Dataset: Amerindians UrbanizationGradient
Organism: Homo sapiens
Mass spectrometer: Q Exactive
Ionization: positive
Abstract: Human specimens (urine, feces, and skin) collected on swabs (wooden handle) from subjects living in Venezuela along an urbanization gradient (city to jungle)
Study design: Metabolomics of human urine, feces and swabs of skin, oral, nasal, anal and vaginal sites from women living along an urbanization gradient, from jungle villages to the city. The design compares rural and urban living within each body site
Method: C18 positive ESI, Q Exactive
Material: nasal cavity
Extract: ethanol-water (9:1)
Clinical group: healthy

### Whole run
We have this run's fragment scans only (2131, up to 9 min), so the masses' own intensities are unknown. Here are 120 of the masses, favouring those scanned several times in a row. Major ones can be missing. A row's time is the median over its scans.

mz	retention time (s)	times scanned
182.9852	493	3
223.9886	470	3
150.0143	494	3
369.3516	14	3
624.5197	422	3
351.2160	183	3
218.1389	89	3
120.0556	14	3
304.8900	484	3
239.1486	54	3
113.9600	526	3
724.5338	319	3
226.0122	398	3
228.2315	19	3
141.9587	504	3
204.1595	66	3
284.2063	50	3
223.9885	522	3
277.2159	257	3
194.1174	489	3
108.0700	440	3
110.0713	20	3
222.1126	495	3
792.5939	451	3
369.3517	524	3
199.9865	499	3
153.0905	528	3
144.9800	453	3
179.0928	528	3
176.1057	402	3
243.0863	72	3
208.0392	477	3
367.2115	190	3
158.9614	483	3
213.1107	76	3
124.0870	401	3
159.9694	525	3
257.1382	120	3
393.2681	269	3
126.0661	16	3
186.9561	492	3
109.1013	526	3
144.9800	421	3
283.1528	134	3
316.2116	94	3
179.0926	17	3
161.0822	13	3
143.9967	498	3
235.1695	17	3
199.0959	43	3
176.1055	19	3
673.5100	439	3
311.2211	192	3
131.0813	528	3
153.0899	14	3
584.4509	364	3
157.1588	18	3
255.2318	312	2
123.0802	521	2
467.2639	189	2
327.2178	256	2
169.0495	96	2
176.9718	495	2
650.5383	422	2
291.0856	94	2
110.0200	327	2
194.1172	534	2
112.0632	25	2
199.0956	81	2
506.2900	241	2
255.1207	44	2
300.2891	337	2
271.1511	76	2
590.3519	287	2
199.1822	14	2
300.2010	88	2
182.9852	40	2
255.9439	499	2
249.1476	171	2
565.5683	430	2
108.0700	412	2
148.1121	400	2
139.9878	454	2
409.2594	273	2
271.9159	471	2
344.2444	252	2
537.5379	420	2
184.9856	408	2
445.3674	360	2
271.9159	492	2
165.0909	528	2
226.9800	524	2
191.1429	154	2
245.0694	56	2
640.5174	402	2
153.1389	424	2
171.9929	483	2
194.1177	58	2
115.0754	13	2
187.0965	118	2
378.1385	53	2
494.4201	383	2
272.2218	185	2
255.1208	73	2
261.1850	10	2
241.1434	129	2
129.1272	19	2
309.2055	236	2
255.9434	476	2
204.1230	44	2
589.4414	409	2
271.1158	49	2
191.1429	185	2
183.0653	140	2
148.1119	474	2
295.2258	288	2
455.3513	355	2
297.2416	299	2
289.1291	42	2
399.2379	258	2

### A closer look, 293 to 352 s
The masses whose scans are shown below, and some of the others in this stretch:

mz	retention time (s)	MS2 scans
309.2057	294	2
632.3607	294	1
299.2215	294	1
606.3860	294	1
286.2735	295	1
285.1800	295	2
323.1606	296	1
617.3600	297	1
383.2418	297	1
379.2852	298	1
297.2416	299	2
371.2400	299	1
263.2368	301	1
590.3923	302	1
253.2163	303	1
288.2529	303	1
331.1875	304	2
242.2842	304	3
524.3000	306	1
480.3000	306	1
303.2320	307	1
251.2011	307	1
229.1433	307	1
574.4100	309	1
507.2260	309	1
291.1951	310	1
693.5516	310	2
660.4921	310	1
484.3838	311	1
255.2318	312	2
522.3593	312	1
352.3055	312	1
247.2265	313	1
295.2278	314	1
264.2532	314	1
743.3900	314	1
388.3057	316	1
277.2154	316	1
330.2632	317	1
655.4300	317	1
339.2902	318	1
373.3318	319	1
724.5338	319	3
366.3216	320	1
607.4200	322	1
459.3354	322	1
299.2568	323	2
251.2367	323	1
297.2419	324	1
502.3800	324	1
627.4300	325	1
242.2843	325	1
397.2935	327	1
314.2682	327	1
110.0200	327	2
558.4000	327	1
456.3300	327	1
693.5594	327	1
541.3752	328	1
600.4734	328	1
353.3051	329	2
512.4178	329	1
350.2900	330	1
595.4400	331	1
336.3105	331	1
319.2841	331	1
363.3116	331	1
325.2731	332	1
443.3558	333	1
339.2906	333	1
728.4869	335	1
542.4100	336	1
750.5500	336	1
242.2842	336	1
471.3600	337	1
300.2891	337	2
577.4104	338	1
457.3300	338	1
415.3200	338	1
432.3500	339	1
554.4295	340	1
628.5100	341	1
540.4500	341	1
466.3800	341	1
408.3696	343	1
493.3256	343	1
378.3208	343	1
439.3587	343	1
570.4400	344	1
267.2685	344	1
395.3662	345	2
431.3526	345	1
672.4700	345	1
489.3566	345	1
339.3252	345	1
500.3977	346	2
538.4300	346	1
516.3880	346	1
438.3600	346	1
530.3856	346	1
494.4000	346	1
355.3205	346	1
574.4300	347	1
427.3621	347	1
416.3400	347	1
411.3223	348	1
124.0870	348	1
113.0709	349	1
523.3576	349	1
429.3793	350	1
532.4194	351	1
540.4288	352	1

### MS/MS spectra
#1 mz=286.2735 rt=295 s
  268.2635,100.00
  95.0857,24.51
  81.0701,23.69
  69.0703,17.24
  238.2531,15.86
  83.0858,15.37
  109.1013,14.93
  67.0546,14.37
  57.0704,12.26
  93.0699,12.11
Likely formula C17H35NO2 ([M+H]+, ion C17H36NO2+).
Peaks: m/z 57.0704 C4H9+ | m/z 67.0546 C5H7+ | m/z 69.0703 C5H9+ | m/z 81.0701 C6H9+ | m/z 83.0858 C6H11+ | m/z 93.0699 C7H9+ | m/z 95.0857 C7H11+ | m/z 109.1013 C8H13+ | m/z 238.2531 C16H32N+ loss of CH4O2 | m/z 268.2635 C17H34NO+ loss of H2O

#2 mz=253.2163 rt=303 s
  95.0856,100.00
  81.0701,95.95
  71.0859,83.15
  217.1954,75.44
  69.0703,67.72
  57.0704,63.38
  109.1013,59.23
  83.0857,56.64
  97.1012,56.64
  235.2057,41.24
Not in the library, but it fragments like FA 18:1 offset by -30.0470 = -C2H6. Likely C16H28O2, observed as [M+H]+. The formula is firmer than the structure.
Peaks: m/z 57.0704 C4H9+ | m/z 69.0703 C5H9+ | m/z 71.0859 C5H11+ | m/z 81.0701 C6H9+ | m/z 83.0857 C6H11+ | m/z 95.0856 C7H11+ | m/z 97.1012 C7H13+ | m/z 109.1013 C8H13+ | m/z 217.1954 C16H25+ loss of 2 H2O | m/z 235.2057 C16H27O+ loss of H2O

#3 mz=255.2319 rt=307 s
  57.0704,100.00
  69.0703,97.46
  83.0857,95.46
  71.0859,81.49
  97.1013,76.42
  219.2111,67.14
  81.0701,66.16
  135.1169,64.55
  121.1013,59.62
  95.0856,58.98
Composition C16H31O2+; not identified further. Likely class: Fatty Acyls.
Peaks: m/z 57.0704 C4H9+ | m/z 69.0703 C5H9+ | m/z 71.0859 C5H11+ | m/z 81.0701 C6H9+ | m/z 83.0857 C6H11+ | m/z 95.0856 C7H11+ | m/z 97.1013 C7H13+ | m/z 135.1169 C10H15+ | m/z 219.2111 C16H27+ loss of 2 H2O

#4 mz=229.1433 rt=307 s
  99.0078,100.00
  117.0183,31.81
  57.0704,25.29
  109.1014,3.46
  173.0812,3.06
Likely formula C12H20O4 ([M+H]+, ion C12H21O4+). Likely class: Fatty Acyls.
Peaks: m/z 57.0704 C4H9+ | m/z 99.0078 C4H3O3+ | m/z 117.0183 C4H5O4+

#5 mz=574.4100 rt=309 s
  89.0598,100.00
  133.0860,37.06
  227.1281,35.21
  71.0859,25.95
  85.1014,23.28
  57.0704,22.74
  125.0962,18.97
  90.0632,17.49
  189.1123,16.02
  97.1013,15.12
Tentative composition C34H56NO6+. This scan alone may not settle the call.
Peaks: m/z 57.0704 C4H9+ | m/z 71.0859 C5H11+ | m/z 85.1014 C6H13+ | m/z 97.1013 C7H13+ | m/z 189.1123 C9H17O4+ | m/z 227.1281 C12H19O4+

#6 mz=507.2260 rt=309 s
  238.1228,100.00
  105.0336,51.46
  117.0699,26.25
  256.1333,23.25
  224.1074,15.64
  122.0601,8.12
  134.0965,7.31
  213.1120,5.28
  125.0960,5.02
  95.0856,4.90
Likely formula C32H30N2O4 ([M+H]+, ion C32H31N2O4+). Likely class: Carboxylic acids and derivatives.
Chance of each structure for C32H30N2O4 [M+H]+: 0.16 Asperphenamate, O=C(NC(COC(=O)C(Cc1ccccc1)NC(=O)c1ccccc1)Cc1ccccc1)c1ccccc1 | 0.84 not listed
Peaks: m/z 95.0856 C7H11+ | m/z 105.0336 C7H5O+ | m/z 117.0699 C9H9+ | m/z 122.0601 C7H8NO+ | m/z 134.0965 C9H12N+ | m/z 213.1120 C11H17O4+ | m/z 224.1074 C15H14NO+ | m/z 238.1228 C16H16NO+ | m/z 256.1333 C16H18NO2+

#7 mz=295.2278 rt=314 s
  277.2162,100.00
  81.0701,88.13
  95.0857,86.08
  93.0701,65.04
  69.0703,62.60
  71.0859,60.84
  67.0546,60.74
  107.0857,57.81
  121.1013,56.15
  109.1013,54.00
Tentative composition C18H31O3+.
Peaks: m/z 67.0546 C5H7+ | m/z 69.0703 C5H9+ | m/z 71.0859 C5H11+ | m/z 81.0701 C6H9+ | m/z 93.0701 C7H9+ | m/z 95.0857 C7H11+ | m/z 107.0857 C8H11+ | m/z 109.1013 C8H13+ | m/z 277.2162 C18H29O2+ loss of H2O

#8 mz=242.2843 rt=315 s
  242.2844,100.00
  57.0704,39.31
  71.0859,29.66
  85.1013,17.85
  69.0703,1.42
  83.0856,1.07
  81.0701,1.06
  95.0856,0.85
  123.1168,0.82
Composition C16H36N+; not identified further. Likely class: Organonitrogen compounds.
Peaks: m/z 57.0704 C4H9+ | m/z 71.0859 C5H11+ | m/z 85.1013 C6H13+ | m/z 242.2844 C16H36N+ (precursor)

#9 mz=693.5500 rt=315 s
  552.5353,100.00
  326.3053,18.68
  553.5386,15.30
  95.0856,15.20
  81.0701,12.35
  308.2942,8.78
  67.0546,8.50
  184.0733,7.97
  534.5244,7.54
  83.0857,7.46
Composition C37H78N2O7P+; not identified further. Likely class: Organic phosphoric acids and derivatives.
Peaks: m/z 67.0546 C5H7+ | m/z 81.0701 C6H9+ | m/z 83.0857 C6H11+ | m/z 95.0856 C7H11+ | m/z 184.0733 C5H15NO4P+ | m/z 308.2942 C20H38NO+ | m/z 326.3053 C20H40NO2+ | m/z 534.5244 C35H68NO2+ | m/z 552.5353 C35H70NO3+

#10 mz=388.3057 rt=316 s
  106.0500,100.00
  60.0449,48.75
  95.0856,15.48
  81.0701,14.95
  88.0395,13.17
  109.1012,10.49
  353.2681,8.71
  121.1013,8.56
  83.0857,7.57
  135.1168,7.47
Tentative composition C21H42NO5+.
Peaks: m/z 60.0449 C2H6NO+ | m/z 81.0701 C6H9+ | m/z 83.0857 C6H11+ | m/z 88.0395 C3H6NO2+ | m/z 95.0856 C7H11+ | m/z 106.0500 C3H8NO3+ | m/z 109.1012 C8H13+ | m/z 135.1168 C10H15+ | m/z 353.2681 C21H37O4+ loss of H2O + NH3

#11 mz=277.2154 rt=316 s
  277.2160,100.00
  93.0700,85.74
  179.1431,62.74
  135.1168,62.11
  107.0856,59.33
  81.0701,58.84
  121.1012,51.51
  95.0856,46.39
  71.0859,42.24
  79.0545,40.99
Composition C18H29O2+; not identified further.
Peaks: m/z 71.0859 C5H11+ | m/z 79.0545 C6H7+ | m/z 81.0701 C6H9+ | m/z 93.0700 C7H9+ | m/z 95.0856 C7H11+ | m/z 107.0856 C8H11+ | m/z 135.1168 C10H15+ | m/z 179.1431 C12H19O+ loss of C6H10O | m/z 277.2160 C18H29O2+ (precursor)

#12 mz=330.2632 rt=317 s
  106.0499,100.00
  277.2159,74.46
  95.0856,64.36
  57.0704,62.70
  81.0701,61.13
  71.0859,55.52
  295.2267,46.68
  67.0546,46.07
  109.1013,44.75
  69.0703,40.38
Composition C18H36NO4+; not identified further.
Peaks: m/z 57.0704 C4H9+ | m/z 67.0546 C5H7+ | m/z 69.0703 C5H9+ | m/z 71.0859 C5H11+ | m/z 81.0701 C6H9+ | m/z 95.0856 C7H11+ | m/z 109.1013 C8H13+ | m/z 277.2159 C18H29O2+ loss of 2 H2O + NH3 | m/z 295.2267 C18H31O3+ loss of H2O + NH3

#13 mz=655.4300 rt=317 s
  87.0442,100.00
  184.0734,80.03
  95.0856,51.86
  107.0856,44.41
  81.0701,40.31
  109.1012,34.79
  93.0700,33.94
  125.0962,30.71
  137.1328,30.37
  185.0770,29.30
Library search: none. No formula scored well. By mass alone: 137.1328 C10H17+, 109.1012 C8H13+, 107.0856 C8H11+, 95.0856 C7H11+, 93.0700 C7H9+, 87.0442 C4H7O2+, 81.0701 C6H9+.

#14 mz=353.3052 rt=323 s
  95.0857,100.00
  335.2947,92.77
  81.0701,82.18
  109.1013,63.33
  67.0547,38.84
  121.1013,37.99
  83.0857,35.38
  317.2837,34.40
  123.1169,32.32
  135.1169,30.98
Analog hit: FA 18:1 | [M+H]+ | delta +70.0419 | +C4H6O. Likely C22H40O3, observed as [M+H]+. Treat the relationship as a lead only.
Peaks: m/z 67.0547 C5H7+ | m/z 81.0701 C6H9+ | m/z 83.0857 C6H11+ | m/z 95.0857 C7H11+ | m/z 109.1013 C8H13+ | m/z 123.1169 C9H15+ | m/z 135.1169 C10H15+ | m/z 317.2837 C22H37O+ loss of 2 H2O | m/z 335.2947 C22H39O2+ loss of H2O

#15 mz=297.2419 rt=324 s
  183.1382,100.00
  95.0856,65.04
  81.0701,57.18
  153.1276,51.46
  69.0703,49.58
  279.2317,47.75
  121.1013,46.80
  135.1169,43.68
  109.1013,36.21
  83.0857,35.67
Composition C18H33O3+; not identified further.
Peaks: m/z 69.0703 C5H9+ | m/z 81.0701 C6H9+ | m/z 83.0857 C6H11+ | m/z 95.0856 C7H11+ | m/z 109.1013 C8H13+ | m/z 135.1169 C10H15+ | m/z 153.1276 C10H17O+ | m/z 183.1382 C11H19O2+ | m/z 279.2317 C18H31O2+ loss of H2O

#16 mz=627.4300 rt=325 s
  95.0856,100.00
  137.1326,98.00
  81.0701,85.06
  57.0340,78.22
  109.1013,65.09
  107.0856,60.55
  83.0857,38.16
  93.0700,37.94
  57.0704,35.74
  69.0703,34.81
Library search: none. Formula candidates: C31H63O12+ 0.68; C35H63O7S+ 0.10. The first would be C31H62O12 as [M+H]+. Under C31H63O12+: fragments: 137.1326 C10H17+, 109.1013 C8H13+, 107.0856 C8H11+, 95.0856 C7H11+, 93.0700 C7H9+, 83.0857 C6H11+, 81.0701 C6H9+, 69.0703 C5H9+, 57.0704 C4H9+, 57.0340 C3H5O+.

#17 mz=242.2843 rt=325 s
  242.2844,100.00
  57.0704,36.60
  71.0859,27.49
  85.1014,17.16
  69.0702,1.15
Composition C16H36N+; not identified further. Likely class: Organonitrogen compounds.
Peaks: m/z 57.0704 C4H9+ | m/z 71.0859 C5H11+ | m/z 85.1014 C6H13+ | m/z 242.2844 C16H36N+ (precursor)

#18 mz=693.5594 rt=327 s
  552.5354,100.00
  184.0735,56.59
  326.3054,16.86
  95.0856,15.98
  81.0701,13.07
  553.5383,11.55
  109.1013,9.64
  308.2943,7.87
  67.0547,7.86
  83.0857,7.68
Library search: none. Formula candidates: C41H77N2O4S+ 0.08. By mass alone: 109.1013 C8H13+, 95.0856 C7H11+, 83.0857 C6H11+, 81.0701 C6H9+, 67.0547 C5H7+.

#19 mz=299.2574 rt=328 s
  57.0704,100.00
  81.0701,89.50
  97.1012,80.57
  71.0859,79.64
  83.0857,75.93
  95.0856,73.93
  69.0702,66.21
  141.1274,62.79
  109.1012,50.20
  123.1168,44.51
Composition C18H35O3+; not identified further. Likely class: Fatty Acyls.
Peaks: m/z 57.0704 C4H9+ | m/z 69.0702 C5H9+ | m/z 71.0859 C5H11+ | m/z 81.0701 C6H9+ | m/z 83.0857 C6H11+ | m/z 95.0856 C7H11+ | m/z 97.1012 C7H13+ | m/z 109.1012 C8H13+ | m/z 123.1168 C9H15+ | m/z 141.1274 C9H17O+

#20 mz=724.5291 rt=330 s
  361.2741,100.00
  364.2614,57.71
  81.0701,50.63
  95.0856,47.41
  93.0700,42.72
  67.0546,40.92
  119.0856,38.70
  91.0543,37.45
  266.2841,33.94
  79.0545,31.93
Composition C41H75NO7P+; not identified further. Likely class: Glycerophospholipids.
Peaks: m/z 67.0546 C5H7+ | m/z 79.0545 C6H7+ | m/z 81.0701 C6H9+ | m/z 91.0543 C7H7+ | m/z 93.0700 C7H9+ | m/z 95.0856 C7H11+ | m/z 119.0856 C9H11+ | m/z 266.2841 C18H36N+ | m/z 361.2741 C23H37O3+ | m/z 364.2614 C18H39NO4P+

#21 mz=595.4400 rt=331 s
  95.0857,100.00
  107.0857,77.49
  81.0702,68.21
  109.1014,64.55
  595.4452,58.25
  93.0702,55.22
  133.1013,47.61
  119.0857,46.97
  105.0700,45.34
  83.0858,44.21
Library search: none. Formula candidates: C31H63O10+ 0.55. The first would be C31H62O10 as [M+H]+. Under C31H63O10+: peaks explained: 119.0857 C9H11+, 109.1014 C8H13+, 107.0857 C8H11+, 105.0700 C8H9+, 95.0857 C7H11+, 93.0702 C7H9+, 83.0858 C6H11+, 81.0702 C6H9+.

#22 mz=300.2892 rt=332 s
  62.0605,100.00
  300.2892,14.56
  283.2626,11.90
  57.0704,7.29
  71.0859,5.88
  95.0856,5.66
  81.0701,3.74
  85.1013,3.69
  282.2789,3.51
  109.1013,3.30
Level 2: Palmitoylethanolamide | C18H37NO2 | [M+H]+ | CCCCCCCCCCCCCCCC(=O)NCCO The spectrum does not place double bonds or branches. Class: Organic acids and derivatives > Carboximidic acids and derivatives.
Peaks: m/z 57.0704 C4H9+ | m/z 62.0605 C2H8NO+ | m/z 71.0859 C5H11+ | m/z 81.0701 C6H9+ | m/z 85.1013 C6H13+ | m/z 95.0856 C7H11+ | m/z 109.1013 C8H13+ | m/z 282.2789 C18H36NO+ loss of H2O | m/z 283.2626 C18H35O2+ loss of NH3 | m/z 300.2892 C18H38NO2+ (precursor)

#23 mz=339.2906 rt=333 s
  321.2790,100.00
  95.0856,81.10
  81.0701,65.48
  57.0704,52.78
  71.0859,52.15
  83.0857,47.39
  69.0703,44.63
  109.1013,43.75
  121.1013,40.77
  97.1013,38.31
Composition C21H39O3+; not identified further. Likely class: Fatty Acyls.
Peaks: m/z 57.0704 C4H9+ | m/z 69.0703 C5H9+ | m/z 71.0859 C5H11+ | m/z 81.0701 C6H9+ | m/z 83.0857 C6H11+ | m/z 95.0856 C7H11+ | m/z 97.1013 C7H13+ | m/z 109.1013 C8H13+ | m/z 321.2790 C21H37O2+ loss of H2O

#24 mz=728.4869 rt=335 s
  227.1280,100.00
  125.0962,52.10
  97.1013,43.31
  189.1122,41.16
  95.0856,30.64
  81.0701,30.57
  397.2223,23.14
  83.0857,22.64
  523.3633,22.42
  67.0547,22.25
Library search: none. Formula candidates: C39H71NO9P+ 0.35. By mass alone: 97.1013 C7H13+, 95.0856 C7H11+, 83.0857 C6H11+, 81.0701 C6H9+, 67.0547 C5H7+.

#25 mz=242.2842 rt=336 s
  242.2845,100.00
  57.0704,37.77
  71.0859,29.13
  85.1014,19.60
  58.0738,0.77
Composition C16H36N+; not identified further. Likely class: Organonitrogen compounds.
Peaks: m/z 57.0704 C4H9+ | m/z 71.0859 C5H11+ | m/z 85.1014 C6H13+ | m/z 242.2845 C16H36N+ (precursor)

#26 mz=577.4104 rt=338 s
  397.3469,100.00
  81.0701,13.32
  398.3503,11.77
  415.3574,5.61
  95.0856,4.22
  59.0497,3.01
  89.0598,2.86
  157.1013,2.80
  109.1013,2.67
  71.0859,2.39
Likely formula C34H56O7 ([M+H]+, ion C34H57O7+). Likely class: Steroids and steroid derivatives.
Chance of each structure for C34H56O7 [M+H]+: 0.11 CC(C)C(C)CCC(C)C1CCC2C3C(=O)C=C4CC(OC5OC(CO)C(O)C(O)C5O)CCC4(C)C3CCC12C (in silico) | 0.04 CC(C)C(C)CCC(C)C1CCC2C3CC=C4CC(OC5OC(CO)C(O)C(O)C5O)CCC4(C)C3C(=O)CC12C | 0.85 not listed
Peaks: m/z 81.0701 C6H9+ | m/z 95.0856 C7H11+ | m/z 397.3469 C28H45O+ | m/z 415.3574 C28H47O2+

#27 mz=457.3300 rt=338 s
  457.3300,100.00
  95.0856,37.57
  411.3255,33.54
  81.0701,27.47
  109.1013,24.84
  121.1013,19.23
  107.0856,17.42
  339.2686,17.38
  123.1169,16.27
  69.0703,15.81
Level 4: C29H44O4 | [M+H]+.
Peaks: m/z 69.0703 C5H9+ | m/z 81.0701 C6H9+ | m/z 95.0856 C7H11+ | m/z 107.0856 C8H11+ | m/z 109.1013 C8H13+ | m/z 123.1169 C9H15+ | m/z 339.2686 C24H35O+ | m/z 411.3255 C28H43O2+ loss of CH2O2 | m/z 457.3300 C29H45O4+ (precursor)

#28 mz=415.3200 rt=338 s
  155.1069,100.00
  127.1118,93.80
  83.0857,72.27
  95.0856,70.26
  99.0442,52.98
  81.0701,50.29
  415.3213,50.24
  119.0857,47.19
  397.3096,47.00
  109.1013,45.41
Tentative composition C27H43O3+.
Peaks: m/z 81.0701 C6H9+ | m/z 83.0857 C6H11+ | m/z 95.0856 C7H11+ | m/z 99.0442 C5H7O2+ | m/z 109.1013 C8H13+ | m/z 119.0857 C9H11+ | m/z 127.1118 C8H15O+ | m/z 155.1069 C9H15O2+ | m/z 397.3096 C27H41O2+ loss of H2O | m/z 415.3213 C27H43O3+ (precursor)

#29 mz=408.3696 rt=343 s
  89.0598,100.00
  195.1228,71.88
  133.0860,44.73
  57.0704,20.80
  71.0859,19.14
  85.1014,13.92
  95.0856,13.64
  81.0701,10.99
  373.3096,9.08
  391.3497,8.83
Tentatively 2-[2-[2-(2-tetradecoxyethoxy)ethoxy]ethoxy]ethanol, CCCCCCCCCCCCCCOCCOCCOCCOCCO or a related isomer (C22H46O5, [M+NH4]+). Likely class: Organooxygen compounds.
Peaks: m/z 57.0704 C4H9+ | m/z 71.0859 C5H11+ | m/z 81.0701 C6H9+ | m/z 85.1014 C6H13+ | m/z 95.0856 C7H11+ | m/z 195.1228 C8H19O5+

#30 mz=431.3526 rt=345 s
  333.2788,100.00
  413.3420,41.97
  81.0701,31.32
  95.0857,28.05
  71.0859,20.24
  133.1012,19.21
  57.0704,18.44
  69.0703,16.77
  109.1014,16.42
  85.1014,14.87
Tentative composition C28H47O3+.
Peaks: m/z 57.0704 C4H9+ | m/z 69.0703 C5H9+ | m/z 71.0859 C5H11+ | m/z 81.0701 C6H9+ | m/z 85.1014 C6H13+ | m/z 95.0857 C7H11+ | m/z 109.1014 C8H13+ | m/z 333.2788 C22H37O2+ loss of C6H10O | m/z 413.3420 C28H45O2+ loss of H2O

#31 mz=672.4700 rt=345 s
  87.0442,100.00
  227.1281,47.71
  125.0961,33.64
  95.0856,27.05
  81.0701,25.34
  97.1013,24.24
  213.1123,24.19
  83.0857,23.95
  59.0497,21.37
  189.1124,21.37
Tentative composition C36H66NO10+.
Peaks: m/z 59.0497 C3H7O+ | m/z 81.0701 C6H9+ | m/z 83.0857 C6H11+ | m/z 87.0442 C4H7O2+ | m/z 95.0856 C7H11+ | m/z 97.1013 C7H13+ | m/z 189.1124 C9H17O4+ | m/z 213.1123 C11H17O4+ | m/z 227.1281 C12H19O4+

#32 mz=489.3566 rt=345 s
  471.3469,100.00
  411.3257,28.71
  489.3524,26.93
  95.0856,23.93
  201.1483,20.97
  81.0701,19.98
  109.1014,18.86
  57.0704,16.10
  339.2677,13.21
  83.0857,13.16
Tentative composition C30H49O5+.
Peaks: m/z 57.0704 C4H9+ | m/z 81.0701 C6H9+ | m/z 83.0857 C6H11+ | m/z 95.0856 C7H11+ | m/z 109.1014 C8H13+ | m/z 201.1483 C11H21O3+ | m/z 339.2677 C24H35O+ | m/z 411.3257 C28H43O2+ loss of C2H6O3 | m/z 471.3469 C30H47O4+ loss of H2O | m/z 489.3524 C30H49O5+ (precursor)

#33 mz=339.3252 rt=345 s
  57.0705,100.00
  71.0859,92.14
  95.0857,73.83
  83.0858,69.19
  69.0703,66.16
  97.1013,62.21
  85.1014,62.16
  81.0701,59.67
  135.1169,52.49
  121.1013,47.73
Likely formula C22H44O3 ([M+H-H2O]+, ion C22H43O2+). Likely class: Fatty Acyls.
Peaks: m/z 57.0705 C4H9+ | m/z 69.0703 C5H9+ | m/z 71.0859 C5H11+ | m/z 81.0701 C6H9+ | m/z 83.0858 C6H11+ | m/z 85.1014 C6H13+ | m/z 95.0857 C7H11+ | m/z 97.1013 C7H13+ | m/z 135.1169 C10H15+

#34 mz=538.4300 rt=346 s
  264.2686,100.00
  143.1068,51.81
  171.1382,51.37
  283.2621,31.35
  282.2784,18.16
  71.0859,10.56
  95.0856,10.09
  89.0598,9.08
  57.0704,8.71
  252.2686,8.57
Tentative composition C28H60NO8+. This scan alone may not settle the call.
Peaks: m/z 57.0704 C4H9+ | m/z 71.0859 C5H11+ | m/z 95.0856 C7H11+ | m/z 143.1068 C8H15O2+ | m/z 171.1382 C10H19O2+ | m/z 252.2686 C17H34N+ | m/z 264.2686 C18H34N+ | m/z 282.2784 C18H36NO+ | m/z 283.2621 C18H35O2+

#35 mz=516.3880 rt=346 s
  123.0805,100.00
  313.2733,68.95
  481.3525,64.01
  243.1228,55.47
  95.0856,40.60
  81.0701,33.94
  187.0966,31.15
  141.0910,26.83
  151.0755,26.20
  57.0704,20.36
Tentative composition C28H54NO7+.
Peaks: m/z 57.0704 C4H9+ | m/z 81.0701 C6H9+ | m/z 95.0856 C7H11+ | m/z 141.0910 C8H13O2+ | m/z 151.0755 C9H11O2+ | m/z 187.0966 C9H15O4+ | m/z 243.1228 C12H19O5+ | m/z 313.2733 C19H37O3+ | m/z 481.3525 C28H49O6+ loss of H2O + NH3

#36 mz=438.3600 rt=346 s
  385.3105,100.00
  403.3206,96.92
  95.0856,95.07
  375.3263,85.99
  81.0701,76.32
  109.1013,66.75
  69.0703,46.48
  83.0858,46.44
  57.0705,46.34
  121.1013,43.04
Likely formula C26H44O4 ([M+NH4]+, ion C26H48NO4+). This scan alone may not settle the call.
Peaks: m/z 57.0705 C4H9+ | m/z 69.0703 C5H9+ | m/z 81.0701 C6H9+ | m/z 83.0858 C6H11+ | m/z 95.0856 C7H11+ | m/z 109.1013 C8H13+ | m/z 375.3263 C25H43O2+ loss of CH5NO2 | m/z 385.3105 C26H41O2+ loss of 2 H2O + NH3 | m/z 403.3206 C26H43O3+ loss of H2O + NH3

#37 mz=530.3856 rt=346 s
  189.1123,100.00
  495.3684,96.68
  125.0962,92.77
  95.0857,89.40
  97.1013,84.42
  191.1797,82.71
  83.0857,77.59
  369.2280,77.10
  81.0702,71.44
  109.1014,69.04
Composition C32H52NO5+; not identified further. This scan alone may not settle the call.
Peaks: m/z 81.0702 C6H9+ | m/z 83.0857 C6H11+ | m/z 95.0857 C7H11+ | m/z 97.1013 C7H13+ | m/z 109.1014 C8H13+ | m/z 189.1123 C9H17O4+ | m/z 191.1797 C14H23+ | m/z 369.2280 C23H31NO3+• | m/z 495.3684 C32H49NO3+•

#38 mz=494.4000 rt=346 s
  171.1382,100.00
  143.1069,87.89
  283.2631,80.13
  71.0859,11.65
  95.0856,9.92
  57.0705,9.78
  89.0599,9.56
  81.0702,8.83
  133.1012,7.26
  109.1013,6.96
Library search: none. Formula candidates: C33H52NO2+ 0.74. Under C33H52NO2+: fragment formulas: 283.2631 C18H35O2+, 171.1382 C10H19O2+, 143.1069 C8H15O2+, 109.1013 C8H13+, 95.0856 C7H11+, 81.0702 C6H9+, 71.0859 C5H11+, 57.0705 C4H9+.

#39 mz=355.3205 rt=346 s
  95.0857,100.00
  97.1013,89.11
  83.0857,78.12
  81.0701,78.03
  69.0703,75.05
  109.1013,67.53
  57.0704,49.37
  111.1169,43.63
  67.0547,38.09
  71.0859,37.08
Appears at about the same time as scan 29, and the two masses fit one molecule, C22H46O5, as [M+NH4]+ there and [M+H-2H2O]+ here. The ion is then C22H43O3+.
Peaks: m/z 57.0704 C4H9+ | m/z 67.0547 C5H7+ | m/z 69.0703 C5H9+ | m/z 71.0859 C5H11+ | m/z 81.0701 C6H9+ | m/z 83.0857 C6H11+ | m/z 95.0857 C7H11+ | m/z 97.1013 C7H13+ | m/z 109.1013 C8H13+ | m/z 111.1169 C8H15+

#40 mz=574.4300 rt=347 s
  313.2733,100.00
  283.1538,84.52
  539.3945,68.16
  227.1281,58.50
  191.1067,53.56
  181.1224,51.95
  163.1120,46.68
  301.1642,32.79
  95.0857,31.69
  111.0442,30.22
Tentative composition C31H60NO8+.
Peaks: m/z 95.0857 C7H11+ | m/z 111.0442 C6H7O2+ | m/z 163.1120 C11H15O+ | m/z 181.1224 C11H17O2+ | m/z 191.1067 C12H15O2+ | m/z 227.1281 C12H19O4+ | m/z 283.1538 C15H23O5+ | m/z 301.1642 C15H25O6+ | m/z 313.2733 C19H37O3+ | m/z 539.3945 C31H55O7+ loss of H2O + NH3

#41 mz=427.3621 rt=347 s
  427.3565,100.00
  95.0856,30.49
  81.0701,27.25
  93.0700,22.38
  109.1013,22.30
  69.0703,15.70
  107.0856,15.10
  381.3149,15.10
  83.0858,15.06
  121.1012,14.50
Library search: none. Formula candidates: C23H47N4O3+ 0.52. The first would be C23H46N4O3 as [M+H]+. Under C23H47N4O3+: fragment formulas: 109.1013 C8H13+, 107.0856 C8H11+, 95.0856 C7H11+, 93.0700 C7H9+, 83.0858 C6H11+, 81.0701 C6H9+, 69.0703 C5H9+.

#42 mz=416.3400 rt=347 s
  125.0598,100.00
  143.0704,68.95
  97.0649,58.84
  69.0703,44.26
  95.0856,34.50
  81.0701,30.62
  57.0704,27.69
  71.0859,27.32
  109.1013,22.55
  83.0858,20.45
Likely formula C23H42O5 ([M+NH4]+, ion C23H46NO5+).
Peaks: m/z 57.0704 C4H9+ | m/z 69.0703 C5H9+ | m/z 71.0859 C5H11+ | m/z 81.0701 C6H9+ | m/z 83.0858 C6H11+ | m/z 95.0856 C7H11+ | m/z 97.0649 C6H9O+ | m/z 109.1013 C8H13+ | m/z 125.0598 C7H9O2+ | m/z 143.0704 C7H11O3+

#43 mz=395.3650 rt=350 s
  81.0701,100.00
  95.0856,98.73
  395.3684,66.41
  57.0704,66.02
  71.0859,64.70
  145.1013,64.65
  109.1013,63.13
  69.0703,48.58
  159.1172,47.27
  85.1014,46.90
Likely formula C29H50O2 ([M+H-2H2O]+, ion C29H47+). Likely class: Steroids and steroid derivatives.
Peaks: m/z 57.0704 C4H9+ | m/z 69.0703 C5H9+ | m/z 71.0859 C5H11+ | m/z 81.0701 C6H9+ | m/z 85.1014 C6H13+ | m/z 95.0856 C7H11+ | m/z 109.1013 C8H13+ | m/z 145.1013 C11H13+ | m/z 159.1172 C12H15+ | m/z 395.3684 C29H47+ (precursor)

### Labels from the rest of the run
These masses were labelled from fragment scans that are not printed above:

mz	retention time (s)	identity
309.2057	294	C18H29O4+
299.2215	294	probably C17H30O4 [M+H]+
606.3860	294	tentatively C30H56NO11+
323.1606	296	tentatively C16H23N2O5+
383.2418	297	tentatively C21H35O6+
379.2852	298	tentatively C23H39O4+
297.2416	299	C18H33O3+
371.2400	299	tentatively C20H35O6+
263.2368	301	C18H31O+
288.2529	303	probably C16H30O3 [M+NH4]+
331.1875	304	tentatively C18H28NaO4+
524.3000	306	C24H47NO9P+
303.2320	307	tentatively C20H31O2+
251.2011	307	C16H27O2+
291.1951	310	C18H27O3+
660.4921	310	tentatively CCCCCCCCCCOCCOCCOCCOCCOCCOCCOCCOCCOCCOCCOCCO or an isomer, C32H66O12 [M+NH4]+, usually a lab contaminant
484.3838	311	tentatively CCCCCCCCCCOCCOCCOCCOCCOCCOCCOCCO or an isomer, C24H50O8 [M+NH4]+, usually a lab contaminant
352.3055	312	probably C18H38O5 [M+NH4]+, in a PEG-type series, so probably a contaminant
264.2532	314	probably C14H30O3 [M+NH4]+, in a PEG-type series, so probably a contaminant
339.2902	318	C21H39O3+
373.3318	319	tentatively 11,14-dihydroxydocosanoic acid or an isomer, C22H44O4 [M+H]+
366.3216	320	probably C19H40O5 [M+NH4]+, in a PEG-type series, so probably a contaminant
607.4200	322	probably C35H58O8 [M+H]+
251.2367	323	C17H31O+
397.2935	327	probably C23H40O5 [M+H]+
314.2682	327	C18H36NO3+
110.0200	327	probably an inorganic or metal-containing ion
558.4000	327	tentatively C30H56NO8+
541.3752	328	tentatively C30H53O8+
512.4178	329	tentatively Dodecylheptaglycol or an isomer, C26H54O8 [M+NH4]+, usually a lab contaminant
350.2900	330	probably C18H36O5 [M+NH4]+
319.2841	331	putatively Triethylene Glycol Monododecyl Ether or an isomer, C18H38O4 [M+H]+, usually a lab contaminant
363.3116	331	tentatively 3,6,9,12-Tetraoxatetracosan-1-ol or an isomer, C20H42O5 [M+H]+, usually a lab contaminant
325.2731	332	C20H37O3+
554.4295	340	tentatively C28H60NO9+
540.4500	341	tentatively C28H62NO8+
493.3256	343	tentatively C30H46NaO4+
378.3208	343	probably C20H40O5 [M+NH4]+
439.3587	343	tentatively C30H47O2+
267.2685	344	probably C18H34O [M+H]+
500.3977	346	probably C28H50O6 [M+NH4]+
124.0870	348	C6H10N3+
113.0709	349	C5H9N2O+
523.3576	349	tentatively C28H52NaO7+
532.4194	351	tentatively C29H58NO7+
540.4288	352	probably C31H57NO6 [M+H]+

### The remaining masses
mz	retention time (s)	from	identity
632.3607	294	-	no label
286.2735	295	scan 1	probably C17H35NO2 [M+H]+
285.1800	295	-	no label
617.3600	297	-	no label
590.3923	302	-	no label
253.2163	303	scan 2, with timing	probably [M+H-H2O]+ of the molecule that gives 288.2529 (C16H30O3)
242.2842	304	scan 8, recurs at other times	C16H36N+ (perhaps background, or a peak's tail)
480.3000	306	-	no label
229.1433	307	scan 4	probably C12H20O4 [M+H]+
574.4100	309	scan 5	tentatively C34H56NO6+
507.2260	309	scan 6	probably C32H30N2O4 [M+H]+
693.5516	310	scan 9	C37H78N2O7P+
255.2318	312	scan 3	C16H31O2+
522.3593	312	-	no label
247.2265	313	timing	probably [M+H]+ of the molecule that gives 264.2532 (C14H30O3), in a PEG-type series, so probably a contaminant
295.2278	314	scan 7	tentatively C18H31O3+
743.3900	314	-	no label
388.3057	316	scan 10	tentatively C21H42NO5+
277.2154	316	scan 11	C18H29O2+
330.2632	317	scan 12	C18H36NO4+
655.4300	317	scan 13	no label
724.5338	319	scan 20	C41H75NO7P+
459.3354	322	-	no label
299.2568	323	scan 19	C18H35O3+
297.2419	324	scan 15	C18H33O3+
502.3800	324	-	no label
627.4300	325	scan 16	no label
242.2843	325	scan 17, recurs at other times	C16H36N+ (perhaps background, or a peak's tail)
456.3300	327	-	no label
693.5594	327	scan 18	no label
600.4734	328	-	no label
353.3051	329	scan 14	probably C22H40O3 [M+H]+
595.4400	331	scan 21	no label
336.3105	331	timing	probably [M+NH4]+ of the molecule that gives 319.2841 (putatively Triethylene Glycol Monododecyl Ether or an isomer), usually a lab contaminant
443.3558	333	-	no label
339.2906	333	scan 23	C21H39O3+
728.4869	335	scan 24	no label
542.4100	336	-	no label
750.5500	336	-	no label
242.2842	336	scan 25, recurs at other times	C16H36N+ (perhaps background, or a peak's tail)
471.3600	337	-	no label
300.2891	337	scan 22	putatively Palmitoylethanolamide or an isomer, C18H37NO2 [M+H]+
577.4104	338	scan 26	probably C34H56O7 [M+H]+
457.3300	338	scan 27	probably C29H44O4 [M+H]+
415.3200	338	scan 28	tentatively C27H43O3+
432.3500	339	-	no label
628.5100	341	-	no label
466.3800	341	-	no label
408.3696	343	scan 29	tentatively 2-[2-[2-(2-tetradecoxyethoxy)ethoxy]ethoxy]ethanol or an isomer, C22H46O5 [M+NH4]+, usually a lab contaminant
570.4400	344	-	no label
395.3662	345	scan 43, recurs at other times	probably C29H50O2 [M+H-2H2O]+ (perhaps background, or a peak's tail)
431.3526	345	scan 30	tentatively C28H47O3+
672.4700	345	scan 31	tentatively C36H66NO10+
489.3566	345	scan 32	tentatively C30H49O5+
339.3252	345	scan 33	probably C22H44O3 [M+H-H2O]+
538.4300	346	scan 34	tentatively C28H60NO8+
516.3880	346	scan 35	tentatively C28H54NO7+
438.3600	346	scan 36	probably C26H44O4 [M+NH4]+
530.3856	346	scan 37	probably C32H52NO5+
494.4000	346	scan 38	no label
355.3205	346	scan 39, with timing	probably [M+H-2H2O]+ of the molecule that gives 408.3696 (C22H46O5), usually a lab contaminant
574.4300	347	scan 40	tentatively C31H60NO8+
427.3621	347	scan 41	no label
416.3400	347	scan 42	probably C23H42O5 [M+NH4]+
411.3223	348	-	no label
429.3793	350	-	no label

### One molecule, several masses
- At 303 s, 2 masses probably come from one molecule, C16H30O3: 288.2529 [M+NH4]+ and 253.2163 [M+H-H2O]+.
- At 314 s, 2 masses probably come from one molecule, C14H30O3, in a PEG-type series, so probably a contaminant: 264.2532 [M+NH4]+ and 247.2265 [M+H]+.
- At 331 s, 2 masses probably come from one molecule, putatively Triethylene Glycol Monododecyl Ether or an isomer (C18H38O4), usually a lab contaminant: 319.2841 [M+H]+ and 336.3105 [M+NH4]+.
- At 343 s, 2 masses probably come from one molecule, tentatively 2-[2-[2-(2-tetradecoxyethoxy)ethoxy]ethoxy]ethanol or an isomer (C22H46O5), usually a lab contaminant: 408.3696 [M+NH4]+ and 355.3205 [M+H-2H2O]+.